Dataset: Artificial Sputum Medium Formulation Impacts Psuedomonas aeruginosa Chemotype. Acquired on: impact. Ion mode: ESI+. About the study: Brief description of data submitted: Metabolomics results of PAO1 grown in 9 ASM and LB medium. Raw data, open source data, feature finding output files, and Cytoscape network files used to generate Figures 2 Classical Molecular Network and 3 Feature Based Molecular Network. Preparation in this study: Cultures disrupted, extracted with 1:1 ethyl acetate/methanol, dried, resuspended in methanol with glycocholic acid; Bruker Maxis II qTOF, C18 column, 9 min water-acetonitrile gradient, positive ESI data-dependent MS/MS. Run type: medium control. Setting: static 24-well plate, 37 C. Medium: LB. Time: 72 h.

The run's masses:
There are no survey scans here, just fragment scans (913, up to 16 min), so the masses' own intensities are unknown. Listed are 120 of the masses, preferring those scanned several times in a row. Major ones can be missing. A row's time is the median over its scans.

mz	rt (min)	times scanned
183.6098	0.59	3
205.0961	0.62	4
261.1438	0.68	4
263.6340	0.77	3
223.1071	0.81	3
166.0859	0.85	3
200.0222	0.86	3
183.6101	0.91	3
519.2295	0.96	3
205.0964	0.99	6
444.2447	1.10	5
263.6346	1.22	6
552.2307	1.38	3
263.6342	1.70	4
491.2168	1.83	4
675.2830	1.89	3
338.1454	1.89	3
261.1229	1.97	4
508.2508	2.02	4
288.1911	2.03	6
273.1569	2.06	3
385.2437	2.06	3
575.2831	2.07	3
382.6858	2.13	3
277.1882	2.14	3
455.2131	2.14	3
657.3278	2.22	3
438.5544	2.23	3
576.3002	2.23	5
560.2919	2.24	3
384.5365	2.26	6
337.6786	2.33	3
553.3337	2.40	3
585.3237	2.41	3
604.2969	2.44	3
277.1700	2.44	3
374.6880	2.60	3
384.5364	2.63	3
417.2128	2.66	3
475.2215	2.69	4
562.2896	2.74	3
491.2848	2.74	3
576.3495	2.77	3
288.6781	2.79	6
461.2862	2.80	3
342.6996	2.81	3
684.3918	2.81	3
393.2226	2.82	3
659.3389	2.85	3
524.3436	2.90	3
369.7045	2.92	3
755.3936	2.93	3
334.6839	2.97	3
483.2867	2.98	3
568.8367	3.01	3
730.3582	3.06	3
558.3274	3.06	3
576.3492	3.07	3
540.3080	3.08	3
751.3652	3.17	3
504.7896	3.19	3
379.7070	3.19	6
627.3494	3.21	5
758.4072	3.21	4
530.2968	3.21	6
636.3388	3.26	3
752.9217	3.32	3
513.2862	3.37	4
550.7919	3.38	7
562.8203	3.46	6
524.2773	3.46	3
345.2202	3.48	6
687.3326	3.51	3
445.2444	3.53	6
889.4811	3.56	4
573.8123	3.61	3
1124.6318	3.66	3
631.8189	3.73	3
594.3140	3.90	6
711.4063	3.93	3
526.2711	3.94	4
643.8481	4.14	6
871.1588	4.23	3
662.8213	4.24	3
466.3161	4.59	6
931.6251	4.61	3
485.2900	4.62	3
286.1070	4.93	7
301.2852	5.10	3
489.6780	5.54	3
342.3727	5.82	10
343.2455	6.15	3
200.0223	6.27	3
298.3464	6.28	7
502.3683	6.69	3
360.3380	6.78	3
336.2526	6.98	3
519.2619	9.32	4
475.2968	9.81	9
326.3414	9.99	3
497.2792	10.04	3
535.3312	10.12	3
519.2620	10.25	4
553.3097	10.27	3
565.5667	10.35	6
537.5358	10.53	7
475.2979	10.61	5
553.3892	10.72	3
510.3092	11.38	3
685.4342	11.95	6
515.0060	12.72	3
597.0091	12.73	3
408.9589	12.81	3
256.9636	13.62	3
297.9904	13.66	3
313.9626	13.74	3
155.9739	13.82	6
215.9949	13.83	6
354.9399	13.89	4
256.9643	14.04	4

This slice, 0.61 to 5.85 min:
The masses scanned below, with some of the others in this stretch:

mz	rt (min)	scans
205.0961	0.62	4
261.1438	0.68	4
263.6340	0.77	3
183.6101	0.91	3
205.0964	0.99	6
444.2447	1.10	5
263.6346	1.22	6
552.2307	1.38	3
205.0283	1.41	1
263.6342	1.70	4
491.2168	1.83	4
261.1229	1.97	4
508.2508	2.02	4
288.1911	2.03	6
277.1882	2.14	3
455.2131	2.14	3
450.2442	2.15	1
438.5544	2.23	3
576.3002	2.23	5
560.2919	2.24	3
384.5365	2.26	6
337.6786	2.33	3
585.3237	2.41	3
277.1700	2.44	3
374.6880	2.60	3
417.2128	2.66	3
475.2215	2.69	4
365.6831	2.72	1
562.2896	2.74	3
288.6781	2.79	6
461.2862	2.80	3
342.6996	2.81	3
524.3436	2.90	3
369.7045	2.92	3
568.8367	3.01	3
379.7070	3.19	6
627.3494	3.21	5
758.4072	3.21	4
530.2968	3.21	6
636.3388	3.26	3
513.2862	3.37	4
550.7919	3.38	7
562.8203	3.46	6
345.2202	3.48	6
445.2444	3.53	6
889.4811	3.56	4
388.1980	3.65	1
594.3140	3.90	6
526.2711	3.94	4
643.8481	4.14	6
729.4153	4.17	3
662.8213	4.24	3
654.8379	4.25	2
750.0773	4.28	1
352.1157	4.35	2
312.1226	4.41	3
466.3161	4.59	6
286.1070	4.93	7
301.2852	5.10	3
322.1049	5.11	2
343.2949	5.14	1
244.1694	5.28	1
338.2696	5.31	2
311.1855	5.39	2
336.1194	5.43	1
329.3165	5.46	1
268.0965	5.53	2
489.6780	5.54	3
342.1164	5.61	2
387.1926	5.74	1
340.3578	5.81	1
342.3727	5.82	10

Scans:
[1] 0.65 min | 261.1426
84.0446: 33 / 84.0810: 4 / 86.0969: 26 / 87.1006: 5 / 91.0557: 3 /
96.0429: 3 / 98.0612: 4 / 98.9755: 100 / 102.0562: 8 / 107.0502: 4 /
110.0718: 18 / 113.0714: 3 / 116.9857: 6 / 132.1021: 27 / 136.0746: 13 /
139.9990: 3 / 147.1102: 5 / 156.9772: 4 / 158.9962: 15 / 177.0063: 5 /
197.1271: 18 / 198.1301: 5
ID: Ion formula probably C11H21N2O5+. (p = 0.72). Class: Carboxylic acids and derivatives.
Fragment ions:
- 84.0446 = C4H6NO+
- 86.0969 = C5H12N+
- 132.1021 = C6H14NO2+
- 136.0746 = C8H10NO+
- 197.1271 = C10H17N2O2+
Structure candidates for C11H20N2O5 [M+H]+, most likely first:
- Glu-Leu, CC(C)CC(NC(=O)C(N)CCC(=O)O)C(=O)O: 18%
- glutamylisoleucine, CCC(C)C(NC(=O)C(N)CCC(=O)O)C(=O)O: 4%
- not listed: 78%

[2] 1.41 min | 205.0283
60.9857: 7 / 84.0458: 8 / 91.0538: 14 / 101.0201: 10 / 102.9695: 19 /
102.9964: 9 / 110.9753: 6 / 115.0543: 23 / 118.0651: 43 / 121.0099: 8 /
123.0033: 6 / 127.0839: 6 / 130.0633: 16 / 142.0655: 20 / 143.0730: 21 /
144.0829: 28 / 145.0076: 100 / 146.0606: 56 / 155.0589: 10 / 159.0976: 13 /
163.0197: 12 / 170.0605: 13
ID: Likely calcium adduct ion: CaC8H9N2O2+. (p = 0.53)

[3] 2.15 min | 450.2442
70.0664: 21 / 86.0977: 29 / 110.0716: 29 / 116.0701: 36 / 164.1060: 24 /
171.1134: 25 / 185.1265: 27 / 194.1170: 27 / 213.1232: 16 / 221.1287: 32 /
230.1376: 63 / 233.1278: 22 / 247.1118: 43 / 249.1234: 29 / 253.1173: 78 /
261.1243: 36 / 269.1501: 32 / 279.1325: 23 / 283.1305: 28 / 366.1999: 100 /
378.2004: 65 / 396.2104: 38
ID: Likely magnesium adduct ion: MgC18H39N4O5Cl+. This scan alone may not settle the call. (p = 0.73)

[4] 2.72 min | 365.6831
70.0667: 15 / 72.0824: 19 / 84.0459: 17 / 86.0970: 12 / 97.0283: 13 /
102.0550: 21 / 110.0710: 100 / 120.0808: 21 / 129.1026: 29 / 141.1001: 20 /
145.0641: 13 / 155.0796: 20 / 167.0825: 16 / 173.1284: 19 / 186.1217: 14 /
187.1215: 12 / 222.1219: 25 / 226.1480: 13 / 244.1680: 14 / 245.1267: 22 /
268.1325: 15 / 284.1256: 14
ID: Low-mass fragments fit 129.1026 C6H13N2O+, 120.0808 C8H10N+, 102.0550 C4H8NO2+, 86.0970 C5H12N+. Often a marker: 120.0808 (phenylalanine immonium); isomers are possible.

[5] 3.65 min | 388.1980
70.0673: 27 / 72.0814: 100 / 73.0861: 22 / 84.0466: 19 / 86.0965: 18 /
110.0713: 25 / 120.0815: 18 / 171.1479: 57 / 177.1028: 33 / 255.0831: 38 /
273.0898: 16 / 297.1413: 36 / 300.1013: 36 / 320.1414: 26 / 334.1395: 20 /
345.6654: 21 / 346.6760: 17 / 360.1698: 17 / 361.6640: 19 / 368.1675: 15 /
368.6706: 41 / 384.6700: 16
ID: Low-mass fragments fit 120.0815 C8H10N+, 86.0965 C5H12N+, 72.0814 C4H10N+. Often a marker: 120.0815 (phenylalanine immonium), 86.0965 (leucine or isoleucine immonium); isomers are possible.

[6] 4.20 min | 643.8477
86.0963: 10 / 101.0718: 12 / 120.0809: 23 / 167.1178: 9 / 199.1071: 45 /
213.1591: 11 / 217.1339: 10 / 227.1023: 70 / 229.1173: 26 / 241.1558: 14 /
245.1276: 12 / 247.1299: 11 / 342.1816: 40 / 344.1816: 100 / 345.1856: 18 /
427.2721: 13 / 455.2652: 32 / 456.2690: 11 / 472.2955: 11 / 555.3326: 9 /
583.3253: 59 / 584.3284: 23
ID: Low-mass fragments fit 120.0809 C8H10N+, 101.0718 C4H9N2O+, 86.0963 C5H12N+. Often a marker: 120.0809 (phenylalanine immonium); isomers are possible.

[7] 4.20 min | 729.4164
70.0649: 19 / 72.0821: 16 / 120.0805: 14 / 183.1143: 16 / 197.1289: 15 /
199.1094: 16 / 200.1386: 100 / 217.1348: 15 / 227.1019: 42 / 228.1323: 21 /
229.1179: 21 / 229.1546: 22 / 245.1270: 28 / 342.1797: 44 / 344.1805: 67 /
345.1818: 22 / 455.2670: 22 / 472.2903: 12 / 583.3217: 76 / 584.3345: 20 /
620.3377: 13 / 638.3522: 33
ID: Precursor loses C3H9NO2 to 638.3522. Low-mass fragments fit 120.0805 C8H10N+, 70.0649 C4H8N+. Often a marker: 70.0649 (proline immonium); isomers are possible.

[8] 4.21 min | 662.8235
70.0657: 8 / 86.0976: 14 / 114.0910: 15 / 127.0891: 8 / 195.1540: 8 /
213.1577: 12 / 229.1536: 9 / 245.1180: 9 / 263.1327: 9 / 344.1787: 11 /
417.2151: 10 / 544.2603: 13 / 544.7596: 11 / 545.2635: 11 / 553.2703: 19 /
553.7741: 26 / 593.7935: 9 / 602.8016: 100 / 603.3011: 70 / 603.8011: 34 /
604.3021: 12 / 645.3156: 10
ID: Precursor loses C2H4O2 to 602.8016. Low-mass fragments fit 70.0657 C4H8N+.

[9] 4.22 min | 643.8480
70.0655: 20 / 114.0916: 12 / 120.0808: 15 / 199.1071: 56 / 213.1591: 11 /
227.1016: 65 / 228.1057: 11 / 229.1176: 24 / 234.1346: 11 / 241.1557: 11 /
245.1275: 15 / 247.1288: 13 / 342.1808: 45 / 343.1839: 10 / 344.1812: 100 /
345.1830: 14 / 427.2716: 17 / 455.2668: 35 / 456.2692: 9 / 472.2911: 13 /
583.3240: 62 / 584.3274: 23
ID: Low-mass fragments fit 120.0808 C8H10N+, 70.0655 C4H8N+. Often a marker: 120.0808 (phenylalanine immonium), 70.0655 (proline immonium); isomers are possible.

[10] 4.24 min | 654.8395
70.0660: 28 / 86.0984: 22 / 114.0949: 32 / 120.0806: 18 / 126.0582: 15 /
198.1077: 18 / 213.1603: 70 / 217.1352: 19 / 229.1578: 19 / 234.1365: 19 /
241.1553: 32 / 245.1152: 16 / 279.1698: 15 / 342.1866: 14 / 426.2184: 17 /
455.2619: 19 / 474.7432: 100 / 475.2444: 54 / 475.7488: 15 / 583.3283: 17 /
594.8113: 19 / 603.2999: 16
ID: Low-mass fragments fit 120.0806 C8H10N+, 70.0660 C4H8N+. Often a marker: 120.0806 (phenylalanine immonium), 70.0660 (proline immonium); isomers are possible.

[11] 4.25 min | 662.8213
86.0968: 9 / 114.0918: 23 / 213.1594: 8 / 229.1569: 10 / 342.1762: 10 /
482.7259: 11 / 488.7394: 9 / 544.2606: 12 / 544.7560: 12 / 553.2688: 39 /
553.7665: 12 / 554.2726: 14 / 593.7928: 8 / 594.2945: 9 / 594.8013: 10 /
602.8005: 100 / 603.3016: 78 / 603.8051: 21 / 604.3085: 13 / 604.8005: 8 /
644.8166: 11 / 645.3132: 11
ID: Precursor loses C2H4O2 to 602.8005. Low-mass fragments fit 114.0918 C6H12NO+, 86.0968 C5H12N+.

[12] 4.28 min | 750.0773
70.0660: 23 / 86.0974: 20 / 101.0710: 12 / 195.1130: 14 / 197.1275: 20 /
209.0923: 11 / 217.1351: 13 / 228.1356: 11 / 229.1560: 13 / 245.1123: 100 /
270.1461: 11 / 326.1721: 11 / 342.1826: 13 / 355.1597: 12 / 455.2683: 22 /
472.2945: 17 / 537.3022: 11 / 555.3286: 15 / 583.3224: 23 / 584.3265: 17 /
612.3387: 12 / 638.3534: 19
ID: Low-mass fragments fit 101.0710 C4H9N2O+, 86.0974 C5H12N+, 70.0660 C4H8N+. Often a marker: 86.0974 (leucine or isoleucine immonium), 70.0660 (proline immonium); isomers are possible.

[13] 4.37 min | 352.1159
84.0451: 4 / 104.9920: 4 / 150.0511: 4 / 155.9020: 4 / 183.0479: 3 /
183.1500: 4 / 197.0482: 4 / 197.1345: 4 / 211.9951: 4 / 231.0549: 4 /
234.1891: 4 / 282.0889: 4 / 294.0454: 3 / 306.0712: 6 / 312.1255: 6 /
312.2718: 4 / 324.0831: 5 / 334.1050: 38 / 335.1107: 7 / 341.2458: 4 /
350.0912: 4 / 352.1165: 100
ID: Ion formula probably C18H19NNaO5+. This scan alone may not settle the call. (p = 0.76).
Fragment ions:
- 84.0451 = C4H6NO+
- 150.0511 = C6H9NNaO2+
- 306.0712 = C16H13NNaO4+
- 324.0831 = C16H15NNaO5+
- 334.1050 = C18H17NNaO4+
- 352.1165 = precursor

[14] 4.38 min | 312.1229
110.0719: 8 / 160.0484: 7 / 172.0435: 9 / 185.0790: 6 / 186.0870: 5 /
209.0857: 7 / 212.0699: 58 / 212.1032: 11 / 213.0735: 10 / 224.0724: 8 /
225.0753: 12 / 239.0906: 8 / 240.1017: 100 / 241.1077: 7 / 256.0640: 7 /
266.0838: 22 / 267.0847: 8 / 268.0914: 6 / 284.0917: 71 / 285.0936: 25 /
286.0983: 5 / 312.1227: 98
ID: C18H18NO4+; most likely C18H17NO4 as [M+H]+. No structure assigned. This scan alone may not settle the call. (p = 0.79).
Fragment ions:
- 185.0790 = C9H13O4+
- 212.0699 = C13H10NO2+
- 240.1017 = C15H14NO2+
- 284.0917 = C16H14NO4+
- 312.1227 = precursor

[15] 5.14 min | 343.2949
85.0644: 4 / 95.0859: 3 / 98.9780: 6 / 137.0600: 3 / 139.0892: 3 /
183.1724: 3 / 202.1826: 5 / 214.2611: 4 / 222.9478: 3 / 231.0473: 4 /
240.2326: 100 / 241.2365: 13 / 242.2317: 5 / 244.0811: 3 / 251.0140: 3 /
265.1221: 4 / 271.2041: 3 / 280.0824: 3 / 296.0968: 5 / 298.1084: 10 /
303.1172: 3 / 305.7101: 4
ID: Composition C19H39N2O3+; not identified further. This scan alone may not settle the call. (p = 0.96).
Fragment ions:
- 240.2326 = C15H30NO+

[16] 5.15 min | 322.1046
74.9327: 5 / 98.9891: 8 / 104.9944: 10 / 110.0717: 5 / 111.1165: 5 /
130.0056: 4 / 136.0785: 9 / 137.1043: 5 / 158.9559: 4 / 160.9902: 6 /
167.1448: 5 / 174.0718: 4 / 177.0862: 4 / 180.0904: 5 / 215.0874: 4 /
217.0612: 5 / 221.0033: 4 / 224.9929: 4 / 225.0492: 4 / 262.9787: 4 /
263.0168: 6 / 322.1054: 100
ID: Composition C17H17NNaO4+; not identified further. This ion alone may not settle the call.

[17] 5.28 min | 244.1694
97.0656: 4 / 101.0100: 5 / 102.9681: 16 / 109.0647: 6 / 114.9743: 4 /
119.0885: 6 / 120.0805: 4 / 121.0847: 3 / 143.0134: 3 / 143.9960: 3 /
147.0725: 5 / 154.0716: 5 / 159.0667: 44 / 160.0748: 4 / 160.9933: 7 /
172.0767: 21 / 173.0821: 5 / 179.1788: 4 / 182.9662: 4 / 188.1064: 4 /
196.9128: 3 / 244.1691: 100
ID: [M+H]+ of C16H21NO; best candidate, uncertain: HHQ, CCCCCCCc1cc(=O)c2ccccc2[nH]1. (p = 0.52). Class: Quinolines and derivatives.
Fragment ions:
- 97.0656 = C6H9O+
- 109.0647 = C7H9O+
- 120.0805 = C8H10N+
- 160.0748 = C10H10NO+
- 172.0767 = C11H10NO+
- 188.1064 = C12H14NO+
- 244.1691 = precursor
Structure candidates for C16H21NO [M+H]+, most likely first:
- HHQ, CCCCCCCc1cc(=O)c2ccccc2[nH]1: 52%
- 2-(5-methylhexyl)-1H-quinolin-4-one, CC(C)CCCCc1cc(=O)c2ccccc2[nH]1: 20%
- not listed: 28%

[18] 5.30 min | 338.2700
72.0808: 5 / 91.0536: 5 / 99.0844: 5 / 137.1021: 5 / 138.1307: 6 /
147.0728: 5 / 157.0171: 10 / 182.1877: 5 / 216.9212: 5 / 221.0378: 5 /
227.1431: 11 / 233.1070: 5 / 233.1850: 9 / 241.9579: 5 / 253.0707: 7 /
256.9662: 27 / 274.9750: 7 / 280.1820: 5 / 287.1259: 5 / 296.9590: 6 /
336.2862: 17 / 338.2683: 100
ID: Composition C20H36NO3+; not identified further. This scan alone may not settle the call.

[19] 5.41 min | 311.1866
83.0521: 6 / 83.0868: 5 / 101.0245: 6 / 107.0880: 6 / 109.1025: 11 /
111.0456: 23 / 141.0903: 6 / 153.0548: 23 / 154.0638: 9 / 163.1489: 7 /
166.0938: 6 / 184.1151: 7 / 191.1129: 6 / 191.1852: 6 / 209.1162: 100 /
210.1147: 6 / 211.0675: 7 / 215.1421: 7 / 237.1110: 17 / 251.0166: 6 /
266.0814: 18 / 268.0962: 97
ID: Ion formula probably C17H27O5+. This scan alone may not settle the call.

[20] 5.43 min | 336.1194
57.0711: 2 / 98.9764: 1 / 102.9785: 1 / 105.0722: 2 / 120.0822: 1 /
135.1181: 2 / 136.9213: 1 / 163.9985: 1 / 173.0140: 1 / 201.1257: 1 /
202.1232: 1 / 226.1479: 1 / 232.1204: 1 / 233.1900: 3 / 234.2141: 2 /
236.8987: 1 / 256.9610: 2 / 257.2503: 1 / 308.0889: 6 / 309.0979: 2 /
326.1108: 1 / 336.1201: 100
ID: Ion formula probably C18H19NNaO4+. This scan alone may not settle the call.

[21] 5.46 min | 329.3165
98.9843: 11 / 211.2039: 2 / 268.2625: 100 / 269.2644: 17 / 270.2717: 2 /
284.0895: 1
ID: Likely N,N-dimethyl-3-(tetradecanoylamino)propan-1-amine oxide, CCCCCCCCCCCCCC(=O)NCCC[N+](C)(C)[O-] or a close isomer (C19H40N2O2, [M+H]+). (p = 0.70).
Fragment ions:
- 268.2625 = C17H34NO+

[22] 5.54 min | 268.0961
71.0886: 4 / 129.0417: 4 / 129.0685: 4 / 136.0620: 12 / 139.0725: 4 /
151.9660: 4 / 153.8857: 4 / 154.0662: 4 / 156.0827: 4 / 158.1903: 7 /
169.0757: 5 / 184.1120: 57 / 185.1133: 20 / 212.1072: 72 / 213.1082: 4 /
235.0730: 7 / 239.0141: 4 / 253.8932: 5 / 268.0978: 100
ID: Ion formula probably C16H14NO3+. This scan alone may not settle the call. (p = 0.89).
Fragment ions:
- 129.0685 = C10H9+
- 184.1120 = C13H14N+
- 212.1072 = C14H14NO+
- 268.0978 = precursor
Structure candidates, most likely first:
- Coumarin 343, O=C(O)c1cc2cc3c4c(c2oc1=O)CCCN4CCC3 as [M+H-H2O]+: 26%
- Cc1cc2oc(=O)ccc2c2c(=O)c3c([nH]c12)CCC3 as [M+H]+: 3%
- not listed: 71%

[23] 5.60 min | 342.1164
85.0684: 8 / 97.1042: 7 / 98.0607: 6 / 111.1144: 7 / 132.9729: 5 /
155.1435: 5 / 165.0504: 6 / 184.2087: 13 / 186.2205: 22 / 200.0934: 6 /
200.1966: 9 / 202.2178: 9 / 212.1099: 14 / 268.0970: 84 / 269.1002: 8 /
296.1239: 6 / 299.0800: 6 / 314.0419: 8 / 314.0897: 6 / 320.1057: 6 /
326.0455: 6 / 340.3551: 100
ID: Low-mass fragments fit 98.0607 C5H8NO+.

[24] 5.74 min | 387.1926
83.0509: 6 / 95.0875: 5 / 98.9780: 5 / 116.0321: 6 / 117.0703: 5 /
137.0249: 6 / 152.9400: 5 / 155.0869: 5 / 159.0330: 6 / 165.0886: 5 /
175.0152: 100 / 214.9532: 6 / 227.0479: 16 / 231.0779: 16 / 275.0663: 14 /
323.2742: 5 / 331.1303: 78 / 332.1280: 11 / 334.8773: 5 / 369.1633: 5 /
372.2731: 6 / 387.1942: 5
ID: Ion formula probably C21H27N2O5+. This scan alone may not settle the call.

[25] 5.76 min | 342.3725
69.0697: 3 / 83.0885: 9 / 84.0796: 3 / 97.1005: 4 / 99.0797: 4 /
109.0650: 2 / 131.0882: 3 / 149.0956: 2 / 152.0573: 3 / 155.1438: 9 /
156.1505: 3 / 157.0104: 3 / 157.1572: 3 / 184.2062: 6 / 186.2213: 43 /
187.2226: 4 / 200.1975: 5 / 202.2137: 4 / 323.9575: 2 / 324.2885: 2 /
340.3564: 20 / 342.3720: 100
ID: C22H48NO+; most likely C22H48NO as [M]+. No structure assigned. (p = 0.77).
Fragment ions:
- 69.0697 = C5H9+
- 84.0796 = C5H10N+
- 97.1005 = C7H13+
- 99.0797 = C6H11O+
- 155.1438 = C10H19O+
- 157.1572 = C10H21O+
- 184.2062 = C12H26N+
- 186.2213 = C12H28N+
- 342.3720 = precursor
Structure candidates for C22H48NO [M]+, most likely first:
- CCCCCCCCCC[N+](C)(C)CCCCCCCCCCO (in silico): 20%
- not listed: 80%

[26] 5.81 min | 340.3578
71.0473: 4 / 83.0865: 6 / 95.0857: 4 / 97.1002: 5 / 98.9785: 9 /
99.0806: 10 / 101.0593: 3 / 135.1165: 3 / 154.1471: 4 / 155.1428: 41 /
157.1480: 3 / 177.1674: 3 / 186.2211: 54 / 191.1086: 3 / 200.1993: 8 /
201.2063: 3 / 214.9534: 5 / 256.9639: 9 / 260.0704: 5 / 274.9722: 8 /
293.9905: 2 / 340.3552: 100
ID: Ion formula probably C22H46NO+. (p = 0.57).
Fragment ions:
- 83.0865 = C6H11+
- 95.0857 = C7H11+
- 97.1002 = C7H13+
- 99.0806 = C6H11O+
- 135.1165 = C10H15+
- 155.1428 = C10H19O+
- 186.2211 = C12H28N+
- 200.1993 = C12H26NO+
- 340.3552 = precursor

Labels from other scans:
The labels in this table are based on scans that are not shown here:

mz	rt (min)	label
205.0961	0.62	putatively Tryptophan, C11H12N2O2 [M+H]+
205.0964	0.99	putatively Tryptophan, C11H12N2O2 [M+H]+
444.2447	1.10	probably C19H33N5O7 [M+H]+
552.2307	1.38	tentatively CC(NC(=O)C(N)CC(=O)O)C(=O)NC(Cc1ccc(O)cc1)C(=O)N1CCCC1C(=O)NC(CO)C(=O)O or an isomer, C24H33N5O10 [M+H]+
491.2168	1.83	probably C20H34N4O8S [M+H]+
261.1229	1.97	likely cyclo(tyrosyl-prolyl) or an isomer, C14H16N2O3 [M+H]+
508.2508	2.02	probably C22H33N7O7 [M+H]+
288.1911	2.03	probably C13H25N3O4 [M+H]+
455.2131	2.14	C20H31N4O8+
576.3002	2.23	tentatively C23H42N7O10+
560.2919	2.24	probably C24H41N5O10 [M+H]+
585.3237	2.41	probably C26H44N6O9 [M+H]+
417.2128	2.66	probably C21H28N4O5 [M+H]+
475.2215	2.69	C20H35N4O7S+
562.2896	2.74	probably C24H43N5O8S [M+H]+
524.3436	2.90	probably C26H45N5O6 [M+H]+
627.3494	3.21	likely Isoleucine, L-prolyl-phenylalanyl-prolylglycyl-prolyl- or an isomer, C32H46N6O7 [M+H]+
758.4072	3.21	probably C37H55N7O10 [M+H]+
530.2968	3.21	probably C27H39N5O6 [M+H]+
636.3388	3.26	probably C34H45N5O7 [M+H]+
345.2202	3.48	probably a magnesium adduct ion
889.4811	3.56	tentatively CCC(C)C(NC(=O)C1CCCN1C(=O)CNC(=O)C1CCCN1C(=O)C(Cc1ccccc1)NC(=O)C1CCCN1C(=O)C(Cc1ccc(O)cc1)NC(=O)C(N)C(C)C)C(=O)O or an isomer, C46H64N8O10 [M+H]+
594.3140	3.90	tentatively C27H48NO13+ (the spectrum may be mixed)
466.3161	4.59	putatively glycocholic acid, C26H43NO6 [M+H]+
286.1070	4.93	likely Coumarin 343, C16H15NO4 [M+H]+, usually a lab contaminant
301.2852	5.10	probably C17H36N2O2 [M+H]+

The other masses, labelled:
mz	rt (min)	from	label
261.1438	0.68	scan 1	tentatively C11H21N2O5+
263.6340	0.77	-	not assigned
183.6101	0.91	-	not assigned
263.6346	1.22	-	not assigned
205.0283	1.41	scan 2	probably a calcium adduct ion
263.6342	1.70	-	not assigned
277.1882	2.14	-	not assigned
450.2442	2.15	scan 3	probably a magnesium adduct ion
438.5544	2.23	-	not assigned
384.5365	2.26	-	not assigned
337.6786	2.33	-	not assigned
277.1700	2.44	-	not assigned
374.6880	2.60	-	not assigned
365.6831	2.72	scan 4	not assigned
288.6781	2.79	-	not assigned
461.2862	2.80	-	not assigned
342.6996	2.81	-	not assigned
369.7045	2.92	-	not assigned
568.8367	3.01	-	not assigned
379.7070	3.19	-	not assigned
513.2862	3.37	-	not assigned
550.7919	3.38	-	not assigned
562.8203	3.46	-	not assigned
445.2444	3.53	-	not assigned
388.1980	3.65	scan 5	not assigned
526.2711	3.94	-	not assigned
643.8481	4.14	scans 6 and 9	not assigned
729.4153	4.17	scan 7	not assigned
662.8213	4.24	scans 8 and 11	not assigned
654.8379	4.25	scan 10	not assigned
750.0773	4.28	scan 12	not assigned
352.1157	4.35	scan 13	tentatively C18H19NNaO5+
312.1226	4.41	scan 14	probably C18H17NO4 [M+H]+
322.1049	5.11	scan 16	probably C17H17NNaO4+
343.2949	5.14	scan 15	probably C19H39N2O3+
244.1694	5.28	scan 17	tentatively HHQ, C16H21NO [M+H]+
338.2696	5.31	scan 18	probably C20H36NO3+
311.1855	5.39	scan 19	tentatively C17H27O5+
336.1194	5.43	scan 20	tentatively C18H19NNaO4+
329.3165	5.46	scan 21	likely N,N-dimethyl-3-(tetradecanoylamino)propan-1-amine oxide or an isomer, C19H40N2O2 [M+H]+, usually a lab contaminant
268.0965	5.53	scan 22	tentatively C16H14NO3+
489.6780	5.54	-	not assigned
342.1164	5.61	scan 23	not assigned
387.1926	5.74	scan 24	tentatively C21H27N2O5+
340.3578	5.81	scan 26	tentatively C22H46NO+
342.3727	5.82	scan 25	probably C22H48NO [M]+